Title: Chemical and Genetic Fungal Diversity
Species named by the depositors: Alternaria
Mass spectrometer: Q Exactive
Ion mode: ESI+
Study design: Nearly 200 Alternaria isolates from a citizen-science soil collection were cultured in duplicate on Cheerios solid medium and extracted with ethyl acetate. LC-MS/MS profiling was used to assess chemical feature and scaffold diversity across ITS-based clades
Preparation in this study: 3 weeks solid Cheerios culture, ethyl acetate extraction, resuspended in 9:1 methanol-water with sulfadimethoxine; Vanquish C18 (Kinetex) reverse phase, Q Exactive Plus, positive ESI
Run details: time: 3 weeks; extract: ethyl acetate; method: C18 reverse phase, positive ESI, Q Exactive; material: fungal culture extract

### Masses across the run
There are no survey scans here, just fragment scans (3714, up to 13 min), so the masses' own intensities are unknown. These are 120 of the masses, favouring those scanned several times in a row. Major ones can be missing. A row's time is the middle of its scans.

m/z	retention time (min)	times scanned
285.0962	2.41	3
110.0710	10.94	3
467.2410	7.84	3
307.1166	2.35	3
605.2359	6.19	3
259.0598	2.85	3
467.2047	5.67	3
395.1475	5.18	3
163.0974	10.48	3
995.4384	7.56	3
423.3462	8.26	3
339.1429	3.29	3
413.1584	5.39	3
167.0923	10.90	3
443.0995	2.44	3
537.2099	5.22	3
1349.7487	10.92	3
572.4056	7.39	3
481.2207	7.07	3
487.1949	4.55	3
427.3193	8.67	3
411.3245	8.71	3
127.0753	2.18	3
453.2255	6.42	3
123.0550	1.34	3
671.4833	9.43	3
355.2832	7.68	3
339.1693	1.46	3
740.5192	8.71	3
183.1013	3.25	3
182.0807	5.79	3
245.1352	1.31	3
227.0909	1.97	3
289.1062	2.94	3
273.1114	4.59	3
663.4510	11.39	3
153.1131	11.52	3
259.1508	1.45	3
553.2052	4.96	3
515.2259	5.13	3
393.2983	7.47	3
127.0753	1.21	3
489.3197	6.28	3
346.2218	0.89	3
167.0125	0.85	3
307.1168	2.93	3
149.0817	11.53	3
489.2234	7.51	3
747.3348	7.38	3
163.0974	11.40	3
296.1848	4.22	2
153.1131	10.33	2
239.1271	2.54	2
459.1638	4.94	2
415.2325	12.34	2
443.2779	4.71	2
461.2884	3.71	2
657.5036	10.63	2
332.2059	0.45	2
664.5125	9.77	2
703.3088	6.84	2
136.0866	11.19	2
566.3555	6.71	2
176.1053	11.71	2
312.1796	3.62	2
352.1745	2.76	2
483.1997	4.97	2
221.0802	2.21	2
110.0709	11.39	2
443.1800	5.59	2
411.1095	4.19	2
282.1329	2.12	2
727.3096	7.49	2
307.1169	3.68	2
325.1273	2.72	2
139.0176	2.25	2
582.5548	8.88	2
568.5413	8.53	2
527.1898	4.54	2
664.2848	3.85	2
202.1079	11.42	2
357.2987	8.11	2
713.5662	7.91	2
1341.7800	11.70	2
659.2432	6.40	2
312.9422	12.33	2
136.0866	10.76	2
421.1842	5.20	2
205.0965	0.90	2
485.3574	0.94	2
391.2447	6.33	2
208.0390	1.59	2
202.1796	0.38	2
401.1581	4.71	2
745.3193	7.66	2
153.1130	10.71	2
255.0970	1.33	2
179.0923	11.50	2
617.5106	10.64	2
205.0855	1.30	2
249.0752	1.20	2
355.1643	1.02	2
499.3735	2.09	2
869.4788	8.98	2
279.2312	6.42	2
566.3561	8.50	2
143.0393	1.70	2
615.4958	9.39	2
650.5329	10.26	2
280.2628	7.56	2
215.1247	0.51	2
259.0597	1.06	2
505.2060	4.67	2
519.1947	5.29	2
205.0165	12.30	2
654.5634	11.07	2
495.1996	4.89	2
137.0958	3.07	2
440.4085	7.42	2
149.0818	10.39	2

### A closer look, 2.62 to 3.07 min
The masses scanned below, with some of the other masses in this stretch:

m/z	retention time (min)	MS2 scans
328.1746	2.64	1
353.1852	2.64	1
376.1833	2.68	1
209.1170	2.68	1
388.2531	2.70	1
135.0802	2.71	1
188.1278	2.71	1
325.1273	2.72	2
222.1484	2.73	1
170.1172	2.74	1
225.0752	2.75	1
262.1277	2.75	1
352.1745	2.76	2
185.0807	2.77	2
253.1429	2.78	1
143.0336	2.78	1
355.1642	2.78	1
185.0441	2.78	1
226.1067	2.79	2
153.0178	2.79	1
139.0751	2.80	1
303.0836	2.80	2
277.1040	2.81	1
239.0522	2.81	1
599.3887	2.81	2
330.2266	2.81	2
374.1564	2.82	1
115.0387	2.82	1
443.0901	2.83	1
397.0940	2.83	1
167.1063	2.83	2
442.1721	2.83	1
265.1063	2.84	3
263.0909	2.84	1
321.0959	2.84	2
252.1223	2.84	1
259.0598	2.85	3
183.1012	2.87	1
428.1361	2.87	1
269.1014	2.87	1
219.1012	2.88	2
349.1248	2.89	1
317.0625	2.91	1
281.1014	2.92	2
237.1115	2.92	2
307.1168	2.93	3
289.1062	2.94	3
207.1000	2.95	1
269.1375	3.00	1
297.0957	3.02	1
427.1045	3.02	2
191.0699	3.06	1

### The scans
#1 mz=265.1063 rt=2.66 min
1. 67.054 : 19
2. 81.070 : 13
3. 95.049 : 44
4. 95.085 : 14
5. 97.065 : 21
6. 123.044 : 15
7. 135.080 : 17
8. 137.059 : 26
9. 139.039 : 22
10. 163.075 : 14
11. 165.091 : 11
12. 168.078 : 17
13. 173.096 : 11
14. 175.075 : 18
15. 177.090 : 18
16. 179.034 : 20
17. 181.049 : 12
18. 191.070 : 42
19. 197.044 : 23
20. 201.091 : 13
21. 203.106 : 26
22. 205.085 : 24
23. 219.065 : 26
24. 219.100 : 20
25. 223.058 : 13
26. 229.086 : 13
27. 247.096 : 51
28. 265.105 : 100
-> Composition C14H17O5+; not identified further.
Fragment ions: m/z 265.105 C14H17O5+ (precursor); m/z 247.096 C14H15O4+; m/z 229.086 C14H13O3+; m/z 219.100 C13H15O3+; m/z 219.065 C12H11O4+; m/z 205.085 C12H13O3+; m/z 203.106 C13H15O2+; m/z 201.091 C13H13O2+; m/z 197.044 C9H9O5+; m/z 191.070 C11H11O3+; m/z 181.049 C9H9O4+; m/z 179.034 C9H7O4+; m/z 177.090 C11H13O2+; m/z 175.075 C11H11O2+; m/z 173.096 C12H13O+; m/z 168.078 C9H12O3+•; m/z 165.091 C10H13O2+; m/z 163.075 C10H11O2+; m/z 139.039 C7H7O3+; m/z 137.059 C8H9O2+; m/z 135.080 C9H11O+; m/z 123.044 C7H7O2+; m/z 97.065 C6H9O+; m/z 95.085 C7H11+; m/z 95.049 C6H7O+; m/z 81.070 C6H9+; m/z 67.054 C5H7+

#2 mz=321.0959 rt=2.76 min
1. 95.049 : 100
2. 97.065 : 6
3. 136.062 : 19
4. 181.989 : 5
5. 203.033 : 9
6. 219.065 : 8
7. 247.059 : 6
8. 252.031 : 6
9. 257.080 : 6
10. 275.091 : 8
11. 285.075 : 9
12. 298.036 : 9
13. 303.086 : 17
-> C16H17O7+; most likely C16H16O7 as [M+H]+. No structure assigned.
Fragment ions: m/z 303.086 C16H15O6+; m/z 285.075 C16H13O5+; m/z 275.091 C15H15O5+; m/z 257.080 C15H13O4+; m/z 247.059 C13H11O5+; m/z 219.065 C12H11O4+; m/z 203.033 C11H7O4+; m/z 97.065 C6H9O+; m/z 95.049 C6H7O+

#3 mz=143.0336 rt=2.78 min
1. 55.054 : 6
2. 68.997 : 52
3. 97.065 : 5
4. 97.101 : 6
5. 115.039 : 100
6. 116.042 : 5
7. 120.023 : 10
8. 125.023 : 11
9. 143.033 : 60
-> C6H7O4+; most likely C6H6O4 as [M+H]+. No structure assigned.
Fragment ions: m/z 143.033 C6H7O4+ (precursor); m/z 125.023 C6H5O3+; m/z 115.039 C5H7O3+; m/z 68.997 C3HO2+; m/z 55.054 C4H7+

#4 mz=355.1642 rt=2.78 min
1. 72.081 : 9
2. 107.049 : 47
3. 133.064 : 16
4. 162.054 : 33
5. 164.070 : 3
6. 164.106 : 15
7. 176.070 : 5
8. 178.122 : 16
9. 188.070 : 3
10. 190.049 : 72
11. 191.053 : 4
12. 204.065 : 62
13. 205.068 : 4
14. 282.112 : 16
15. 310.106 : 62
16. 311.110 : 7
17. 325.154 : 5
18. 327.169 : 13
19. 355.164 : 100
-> C20H23N2O4+; most likely C20H22N2O4 as [M+H]+. No structure assigned.
Fragment ions: m/z 355.164 C20H23N2O4+ (precursor); m/z 327.169 C19H23N2O3+; m/z 325.154 C19H21N2O3+; m/z 310.106 C18H16NO4+; m/z 282.112 C17H16NO3+; m/z 204.065 C11H10NO3+; m/z 190.049 C10H8NO3+; m/z 188.070 C11H10NO2+; m/z 178.122 C11H16NO+; m/z 176.070 C10H10NO2+; m/z 164.106 C10H14NO+; m/z 164.070 C9H10NO2+; m/z 162.054 C9H8NO2+; m/z 133.064 C9H9O+; m/z 107.049 C7H7O+; m/z 72.081 C4H10N+

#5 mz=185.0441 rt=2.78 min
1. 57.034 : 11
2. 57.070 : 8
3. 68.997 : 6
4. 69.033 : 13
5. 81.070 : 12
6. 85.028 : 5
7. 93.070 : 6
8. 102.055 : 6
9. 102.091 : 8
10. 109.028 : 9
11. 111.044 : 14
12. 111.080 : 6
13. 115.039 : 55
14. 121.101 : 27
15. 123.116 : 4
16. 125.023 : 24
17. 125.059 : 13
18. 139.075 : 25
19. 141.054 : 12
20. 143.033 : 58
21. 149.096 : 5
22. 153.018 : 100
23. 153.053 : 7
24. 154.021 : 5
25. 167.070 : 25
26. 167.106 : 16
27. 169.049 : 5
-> Composition C8H9O5+; not identified further.
Fragment ions: m/z 153.018 C7H5O4+; m/z 143.033 C6H7O4+; m/z 141.054 C7H9O3+; m/z 125.023 C6H5O3+; m/z 115.039 C5H7O3+; m/z 111.044 C6H7O2+; m/z 109.028 C6H5O2+; m/z 85.028 C4H5O2+; m/z 69.033 C4H5O+; m/z 68.997 C3HO2+; m/z 57.034 C3H5O+

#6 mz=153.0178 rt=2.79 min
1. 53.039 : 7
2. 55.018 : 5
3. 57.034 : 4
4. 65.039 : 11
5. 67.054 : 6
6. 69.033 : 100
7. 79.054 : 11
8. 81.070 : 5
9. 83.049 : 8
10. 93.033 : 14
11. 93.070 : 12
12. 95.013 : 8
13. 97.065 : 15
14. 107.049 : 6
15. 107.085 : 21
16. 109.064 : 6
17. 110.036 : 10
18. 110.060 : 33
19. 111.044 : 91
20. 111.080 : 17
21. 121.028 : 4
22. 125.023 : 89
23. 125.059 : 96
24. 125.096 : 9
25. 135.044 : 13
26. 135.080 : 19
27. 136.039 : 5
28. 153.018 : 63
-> Composition C7H5O4+; not identified further.

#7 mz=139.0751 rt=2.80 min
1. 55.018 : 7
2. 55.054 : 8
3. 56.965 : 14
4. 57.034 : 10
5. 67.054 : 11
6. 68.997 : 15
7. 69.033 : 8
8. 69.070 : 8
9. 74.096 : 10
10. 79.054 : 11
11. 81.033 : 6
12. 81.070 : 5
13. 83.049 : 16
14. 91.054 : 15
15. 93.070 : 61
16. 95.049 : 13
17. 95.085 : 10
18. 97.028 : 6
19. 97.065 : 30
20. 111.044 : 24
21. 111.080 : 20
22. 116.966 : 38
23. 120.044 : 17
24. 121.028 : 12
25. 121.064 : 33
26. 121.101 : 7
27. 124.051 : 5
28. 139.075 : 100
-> Composition C8H11O2+; not identified further.
Fragment ions: m/z 139.075 C8H11O2+ (precursor); m/z 121.064 C8H9O+; m/z 111.080 C7H11O+; m/z 111.044 C6H7O2+; m/z 97.065 C6H9O+; m/z 97.028 C5H5O2+; m/z 95.085 C7H11+; m/z 95.049 C6H7O+; m/z 93.070 C7H9+; m/z 91.054 C7H7+; m/z 83.049 C5H7O+; m/z 81.070 C6H9+; m/z 81.033 C5H5O+; m/z 79.054 C6H7+; m/z 69.070 C5H9+; m/z 69.033 C4H5O+; m/z 68.997 C3HO2+; m/z 67.054 C5H7+; m/z 57.034 C3H5O+; m/z 55.054 C4H7+; m/z 55.018 C3H3O+

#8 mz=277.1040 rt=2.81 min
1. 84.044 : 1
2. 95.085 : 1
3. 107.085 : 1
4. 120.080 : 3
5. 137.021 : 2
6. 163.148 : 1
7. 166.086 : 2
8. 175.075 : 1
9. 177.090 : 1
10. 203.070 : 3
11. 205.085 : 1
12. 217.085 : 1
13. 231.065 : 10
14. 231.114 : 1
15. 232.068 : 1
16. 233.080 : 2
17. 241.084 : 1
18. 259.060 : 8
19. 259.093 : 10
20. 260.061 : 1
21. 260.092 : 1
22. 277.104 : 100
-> Reads as metal adduct ion.

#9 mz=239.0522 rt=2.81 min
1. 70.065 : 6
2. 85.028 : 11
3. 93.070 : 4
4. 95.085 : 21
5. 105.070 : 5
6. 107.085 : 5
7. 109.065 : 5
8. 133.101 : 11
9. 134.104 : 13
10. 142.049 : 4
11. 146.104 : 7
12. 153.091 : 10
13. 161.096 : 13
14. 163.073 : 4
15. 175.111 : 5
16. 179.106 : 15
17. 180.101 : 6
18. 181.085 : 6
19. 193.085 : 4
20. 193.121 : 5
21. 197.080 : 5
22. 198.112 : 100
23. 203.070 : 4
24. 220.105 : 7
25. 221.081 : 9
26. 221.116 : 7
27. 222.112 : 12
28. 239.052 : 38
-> Ion formula probably C9H12NaO6+. Another ion of the same compound would help confirm this. Much of the strong signal is not assigned to this ion.

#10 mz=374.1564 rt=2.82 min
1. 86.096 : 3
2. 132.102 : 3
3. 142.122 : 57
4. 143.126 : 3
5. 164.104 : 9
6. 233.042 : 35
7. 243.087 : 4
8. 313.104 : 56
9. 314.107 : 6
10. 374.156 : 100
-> Ion formula probably C18H25NNaO6+.
Fragment ions: m/z 374.156 C18H25NNaO6+ (precursor); m/z 313.104 C16H18NaO5+; m/z 233.042 C10H10NaO5+; m/z 164.104 C8H15NNaO+; m/z 142.122 C8H16NO+; m/z 132.102 C6H14NO2+; m/z 86.096 C5H12N+

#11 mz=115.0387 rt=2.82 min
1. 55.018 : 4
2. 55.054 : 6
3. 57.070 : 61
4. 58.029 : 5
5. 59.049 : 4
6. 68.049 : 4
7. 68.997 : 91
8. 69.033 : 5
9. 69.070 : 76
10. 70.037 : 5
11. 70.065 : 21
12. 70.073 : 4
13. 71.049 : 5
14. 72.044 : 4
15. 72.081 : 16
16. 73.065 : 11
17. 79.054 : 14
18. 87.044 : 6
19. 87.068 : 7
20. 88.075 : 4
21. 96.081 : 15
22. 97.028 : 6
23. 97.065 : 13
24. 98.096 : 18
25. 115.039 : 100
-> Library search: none. Formula: undetermined. Precursor loses C2H6O to 68.997. By mass alone: 97.028 C5H5O2+, 87.044 C4H7O2+, 71.049 C4H7O+, 69.033 C4H5O+, 58.029 C2H4NO+, 55.054 C4H7+.

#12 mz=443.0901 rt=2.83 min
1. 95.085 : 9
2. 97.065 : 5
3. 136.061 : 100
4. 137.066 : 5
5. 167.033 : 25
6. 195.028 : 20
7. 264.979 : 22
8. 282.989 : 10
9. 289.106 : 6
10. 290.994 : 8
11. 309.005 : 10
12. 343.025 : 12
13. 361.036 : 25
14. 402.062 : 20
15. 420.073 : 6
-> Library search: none. Formula: undetermined. By mass alone: 136.061 C5H6N5+, 95.085 C7H11+. Commonly read as 136.061 (protonated adenine), though other structures fit.

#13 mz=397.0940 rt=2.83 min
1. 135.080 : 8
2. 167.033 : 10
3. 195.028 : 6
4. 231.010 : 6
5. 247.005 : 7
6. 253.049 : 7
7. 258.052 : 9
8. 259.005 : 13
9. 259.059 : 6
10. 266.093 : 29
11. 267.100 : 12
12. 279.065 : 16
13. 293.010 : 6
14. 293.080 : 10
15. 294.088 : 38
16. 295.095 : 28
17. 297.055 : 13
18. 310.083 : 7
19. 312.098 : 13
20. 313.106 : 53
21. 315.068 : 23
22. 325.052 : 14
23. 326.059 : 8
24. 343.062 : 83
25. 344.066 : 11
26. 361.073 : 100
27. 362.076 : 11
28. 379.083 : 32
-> Reads as metal adduct ion.

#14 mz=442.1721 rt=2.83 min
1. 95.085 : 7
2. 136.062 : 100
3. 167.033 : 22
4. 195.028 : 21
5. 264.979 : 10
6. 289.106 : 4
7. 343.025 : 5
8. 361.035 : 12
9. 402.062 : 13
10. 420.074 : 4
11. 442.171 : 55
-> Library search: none. Formula: undetermined. By mass alone: 136.062 C5H6N5+, 95.085 C7H11+. Commonly read as 136.062 (protonated adenine), though other structures fit.

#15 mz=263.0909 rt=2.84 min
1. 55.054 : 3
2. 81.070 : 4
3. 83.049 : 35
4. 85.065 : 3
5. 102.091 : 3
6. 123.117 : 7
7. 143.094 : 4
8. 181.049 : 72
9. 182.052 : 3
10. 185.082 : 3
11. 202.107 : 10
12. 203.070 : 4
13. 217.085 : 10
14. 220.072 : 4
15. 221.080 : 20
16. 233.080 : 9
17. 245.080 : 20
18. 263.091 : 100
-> Composition C14H15O5+; not identified further.
Fragment ions: m/z 263.091 C14H15O5+ (precursor); m/z 245.080 C14H13O4+; m/z 233.080 C13H13O4+; m/z 221.080 C12H13O4+; m/z 217.085 C13H13O3+; m/z 203.070 C12H11O3+; m/z 181.049 C9H9O4+; m/z 85.065 C5H9O+; m/z 83.049 C5H7O+; m/z 81.070 C6H9+; m/z 55.054 C4H7+

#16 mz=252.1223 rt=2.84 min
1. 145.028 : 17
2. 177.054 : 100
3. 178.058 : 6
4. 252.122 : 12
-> Composition C13H18NO4+; not identified further. Class: Cinnamic acids and derivatives.
Fragment ions: m/z 252.122 C13H18NO4+ (precursor); m/z 177.054 C10H9O3+

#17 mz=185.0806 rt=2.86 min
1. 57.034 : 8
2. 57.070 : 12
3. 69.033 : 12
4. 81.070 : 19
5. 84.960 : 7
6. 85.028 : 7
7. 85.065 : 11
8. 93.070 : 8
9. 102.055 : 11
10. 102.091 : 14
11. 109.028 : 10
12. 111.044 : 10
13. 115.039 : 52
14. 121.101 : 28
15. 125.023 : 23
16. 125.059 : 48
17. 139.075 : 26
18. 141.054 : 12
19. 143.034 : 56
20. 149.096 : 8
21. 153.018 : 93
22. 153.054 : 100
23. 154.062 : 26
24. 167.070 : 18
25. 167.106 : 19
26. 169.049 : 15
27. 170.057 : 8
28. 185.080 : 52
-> C9H13O4+; most likely C9H12O4 as [M+H]+. No structure assigned.
Chance of each structure for C9H12O4 [M+H]+: 3,4,5-Trimethoxyphenol, COc1cc(O)cc(OC)c1OC: 0.16; ubiquinol-0, COc1c(O)cc(C)c(O)c1OC: 0.05; 2,4,5-trimethoxyphenol, COc1cc(OC)c(OC)cc1O: 0.04; COc1cc(O)c(C)c(O)c1OC (in silico): 0.03; not listed: 0.72
Fragment ions: m/z 185.080 C9H13O4+ (precursor); m/z 169.049 C8H9O4+; m/z 167.070 C9H11O3+; m/z 154.062 C8H10O3+•; m/z 153.054 C8H9O3+; m/z 143.034 C6H7O4+; m/z 141.054 C7H9O3+; m/z 139.075 C8H11O2+; m/z 125.059 C7H9O2+; m/z 125.023 C6H5O3+; m/z 115.039 C5H7O3+; m/z 111.044 C6H7O2+; m/z 109.028 C6H5O2+; m/z 93.070 C7H9+; m/z 85.065 C5H9O+; m/z 85.028 C4H5O2+; m/z 81.070 C6H9+; m/z 69.033 C4H5O+; m/z 57.070 C4H9+; m/z 57.034 C3H5O+

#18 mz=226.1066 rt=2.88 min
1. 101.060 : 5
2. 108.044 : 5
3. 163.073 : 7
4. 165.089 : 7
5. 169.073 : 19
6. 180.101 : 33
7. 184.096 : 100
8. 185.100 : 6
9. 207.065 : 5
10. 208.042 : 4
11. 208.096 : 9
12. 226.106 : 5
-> C11H16NO4+; most likely C11H15NO4 as [M+H]+. No structure assigned.
Fragment ions: m/z 226.106 C11H16NO4+ (precursor); m/z 208.096 C11H14NO3+; m/z 184.096 C9H14NO3+; m/z 180.101 C10H14NO2+; m/z 169.073 C8H11NO3+•; m/z 108.044 C6H6NO+; m/z 101.060 C5H9O2+

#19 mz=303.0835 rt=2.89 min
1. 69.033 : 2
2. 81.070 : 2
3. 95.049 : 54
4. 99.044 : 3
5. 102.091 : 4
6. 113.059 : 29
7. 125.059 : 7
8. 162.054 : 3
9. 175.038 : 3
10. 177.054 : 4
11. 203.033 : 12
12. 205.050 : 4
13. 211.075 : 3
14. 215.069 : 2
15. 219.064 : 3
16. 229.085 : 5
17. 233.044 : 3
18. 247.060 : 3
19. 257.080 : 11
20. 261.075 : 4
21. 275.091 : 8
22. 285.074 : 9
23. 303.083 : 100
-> Ion formula probably C14H16NaO6+. Another ion of the same compound would help confirm this.
Fragment ions: m/z 303.083 C14H16NaO6+ (precursor); m/z 261.075 C14H13O5+; m/z 247.060 C13H11O5+; m/z 233.044 C12H9O5+; m/z 229.085 C14H13O3+; m/z 219.064 C12H11O4+; m/z 215.069 C13H11O3+; m/z 211.075 C14H11O2+; m/z 205.050 C11H9O4+; m/z 203.033 C11H7O4+; m/z 177.054 C10H9O3+; m/z 175.038 C10H7O3+; m/z 125.059 C7H9O2+; m/z 113.059 C6H9O2+; m/z 99.044 C5H7O2+; m/z 95.049 C6H7O+; m/z 81.070 C6H9+; m/z 69.033 C4H5O+

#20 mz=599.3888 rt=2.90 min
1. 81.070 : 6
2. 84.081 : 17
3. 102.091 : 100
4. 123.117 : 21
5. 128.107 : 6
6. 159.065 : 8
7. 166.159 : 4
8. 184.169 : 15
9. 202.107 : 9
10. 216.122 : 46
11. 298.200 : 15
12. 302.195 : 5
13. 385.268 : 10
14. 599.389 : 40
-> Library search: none. Tentative formulas, best first: C31H55N2O9+, score 0.56. Under C31H55N2O9+: fragment formulas: 385.268 C20H37N2O5+, 302.195 C15H28NO5+, 298.200 C16H28NO4+, 216.122 C10H18NO4+, 202.107 C9H16NO4+, 184.169 C11H22NO+, 166.159 C11H20N+, 159.065 C7H11O4+, 128.107 C7H14NO+, 123.117 C9H15+, 102.091 C5H12NO+, 84.081 C5H10N+, 81.070 C6H9+.

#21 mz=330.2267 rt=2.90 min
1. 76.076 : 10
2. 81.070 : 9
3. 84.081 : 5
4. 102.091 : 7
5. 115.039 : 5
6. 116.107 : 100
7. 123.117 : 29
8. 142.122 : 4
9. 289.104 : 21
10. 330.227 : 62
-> C17H32NO5+; most likely C17H31NO5 as [M+H]+. No structure assigned.
Chance of each structure for C17H31NO5 [M+H]+: COCCN1C(C)(C)CC(OC(=O)CCCC(=O)O)CC1(C)C (in silico): 0.09; COCCN1C(C)(C)CC(OC(=O)CCC(=O)OC)CC1(C)C (in silico): 0.06; not listed: 0.85
Fragment ions: m/z 330.227 C17H32NO5+ (precursor); m/z 142.122 C8H16NO+; m/z 123.117 C9H15+; m/z 116.107 C6H14NO+; m/z 115.039 C5H7O3+; m/z 102.091 C5H12NO+; m/z 84.081 C5H10N+; m/z 81.070 C6H9+; m/z 76.076 C3H10NO+

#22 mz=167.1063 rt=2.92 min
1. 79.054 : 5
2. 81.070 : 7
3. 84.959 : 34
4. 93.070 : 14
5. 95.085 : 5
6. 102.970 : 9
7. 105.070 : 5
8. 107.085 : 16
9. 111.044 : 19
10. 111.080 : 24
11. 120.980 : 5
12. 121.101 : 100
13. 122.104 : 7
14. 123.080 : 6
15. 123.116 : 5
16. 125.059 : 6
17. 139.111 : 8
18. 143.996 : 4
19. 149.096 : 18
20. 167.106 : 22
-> C10H15O2+; most likely C10H14O2 as [M+H]+. No structure assigned.
Chance of each structure for C10H14O2 [M+H]+: Perillic acid, C=C(C)C1CC=C(C(=O)O)CC1: 0.20; myrtenic acid, CC1(C)C2CC=C(C(=O)O)C1C2: 0.06; not listed: 0.74
Fragment ions: m/z 167.106 C10H15O2+ (precursor); m/z 149.096 C10H13O+; m/z 139.111 C9H15O+; m/z 125.059 C7H9O2+; m/z 123.116 C9H15+; m/z 123.080 C8H11O+; m/z 121.101 C9H13+; m/z 111.080 C7H11O+; m/z 111.044 C6H7O2+; m/z 107.085 C8H11+; m/z 105.070 C8H9+; m/z 95.085 C7H11+; m/z 93.070 C7H9+; m/z 81.070 C6H9+; m/z 79.054 C6H7+

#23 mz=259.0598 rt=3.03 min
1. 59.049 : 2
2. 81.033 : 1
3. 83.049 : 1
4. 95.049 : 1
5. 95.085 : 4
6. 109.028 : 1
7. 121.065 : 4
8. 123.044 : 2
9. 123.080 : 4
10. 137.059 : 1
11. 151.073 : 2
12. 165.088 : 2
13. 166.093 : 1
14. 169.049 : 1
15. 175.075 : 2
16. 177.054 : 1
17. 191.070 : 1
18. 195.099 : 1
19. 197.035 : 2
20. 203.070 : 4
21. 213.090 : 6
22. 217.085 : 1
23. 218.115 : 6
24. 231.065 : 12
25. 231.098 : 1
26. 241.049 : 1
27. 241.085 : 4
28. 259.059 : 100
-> Composition C14H11O5+; not identified further.

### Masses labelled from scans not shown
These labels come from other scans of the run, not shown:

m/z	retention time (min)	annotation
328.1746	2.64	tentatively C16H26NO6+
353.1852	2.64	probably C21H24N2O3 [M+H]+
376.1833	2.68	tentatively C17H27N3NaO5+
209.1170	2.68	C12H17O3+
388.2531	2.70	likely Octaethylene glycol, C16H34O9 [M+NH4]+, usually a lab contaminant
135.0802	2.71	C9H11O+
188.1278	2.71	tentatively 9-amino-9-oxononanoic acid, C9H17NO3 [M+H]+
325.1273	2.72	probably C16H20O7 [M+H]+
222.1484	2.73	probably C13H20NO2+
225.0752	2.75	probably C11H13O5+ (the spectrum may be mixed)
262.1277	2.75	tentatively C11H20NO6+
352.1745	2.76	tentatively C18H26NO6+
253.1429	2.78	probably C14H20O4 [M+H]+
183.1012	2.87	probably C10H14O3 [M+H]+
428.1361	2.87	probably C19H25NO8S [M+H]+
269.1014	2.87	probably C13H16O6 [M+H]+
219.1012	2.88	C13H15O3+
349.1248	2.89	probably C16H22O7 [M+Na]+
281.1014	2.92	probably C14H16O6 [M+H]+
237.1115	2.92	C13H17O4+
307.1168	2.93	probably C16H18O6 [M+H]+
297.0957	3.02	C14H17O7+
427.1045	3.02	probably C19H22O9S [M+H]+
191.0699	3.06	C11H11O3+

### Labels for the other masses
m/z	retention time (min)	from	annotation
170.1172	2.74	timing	probably [M+H-H2O]+ of the molecule that gives 188.1278 (tentatively 9-amino-9-oxononanoic acid)
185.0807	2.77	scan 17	probably C9H12O4 [M+H]+
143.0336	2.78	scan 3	probably C6H6O4 [M+H]+
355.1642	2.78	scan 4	probably C20H22N2O4 [M+H]+
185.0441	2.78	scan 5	C8H9O5+
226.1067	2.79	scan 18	probably C11H15NO4 [M+H]+
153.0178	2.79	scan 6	probably C7H5O4+
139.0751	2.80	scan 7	C8H11O2+
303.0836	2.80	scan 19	tentatively C14H16NaO6+
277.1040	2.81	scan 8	probably a metal adduct ion
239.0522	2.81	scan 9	tentatively C9H12NaO6+ (the spectrum may be mixed)
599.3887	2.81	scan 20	no label
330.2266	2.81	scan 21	probably C17H31NO5 [M+H]+
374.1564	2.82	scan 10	tentatively C18H25NNaO6+
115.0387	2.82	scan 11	no label
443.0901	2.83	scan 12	no label
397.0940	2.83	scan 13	probably a metal adduct ion
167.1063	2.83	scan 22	probably C10H14O2 [M+H]+
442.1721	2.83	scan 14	no label
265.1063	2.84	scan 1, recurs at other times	C14H17O5+ (perhaps background, or a peak's tail)
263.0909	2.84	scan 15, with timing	probably [M+H-H2O]+ of the molecule that gives 281.1014 (C14H16O6)
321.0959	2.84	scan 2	probably C16H16O7 [M+H]+
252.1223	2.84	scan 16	C13H18NO4+
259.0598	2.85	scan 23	probably C14H11O5+
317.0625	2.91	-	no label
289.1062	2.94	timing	probably [M+H-H2O]+ of the molecule that gives 307.1168 (C16H18O6)
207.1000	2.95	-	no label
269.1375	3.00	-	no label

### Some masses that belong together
- At 2.71 min, 2 masses probably come from one molecule, tentatively 9-amino-9-oxononanoic acid (C9H17NO3): 188.1278 [M+H]+ and 170.1172 [M+H-H2O]+.
- At 2.92 min, 2 masses probably come from one molecule, C14H16O6: 281.1014 [M+H]+ and 263.0909 [M+H-H2O]+.
- At 2.93 min, 2 masses probably come from one molecule, C16H18O6: 307.1168 [M+H]+ and 289.1062 [M+H-H2O]+.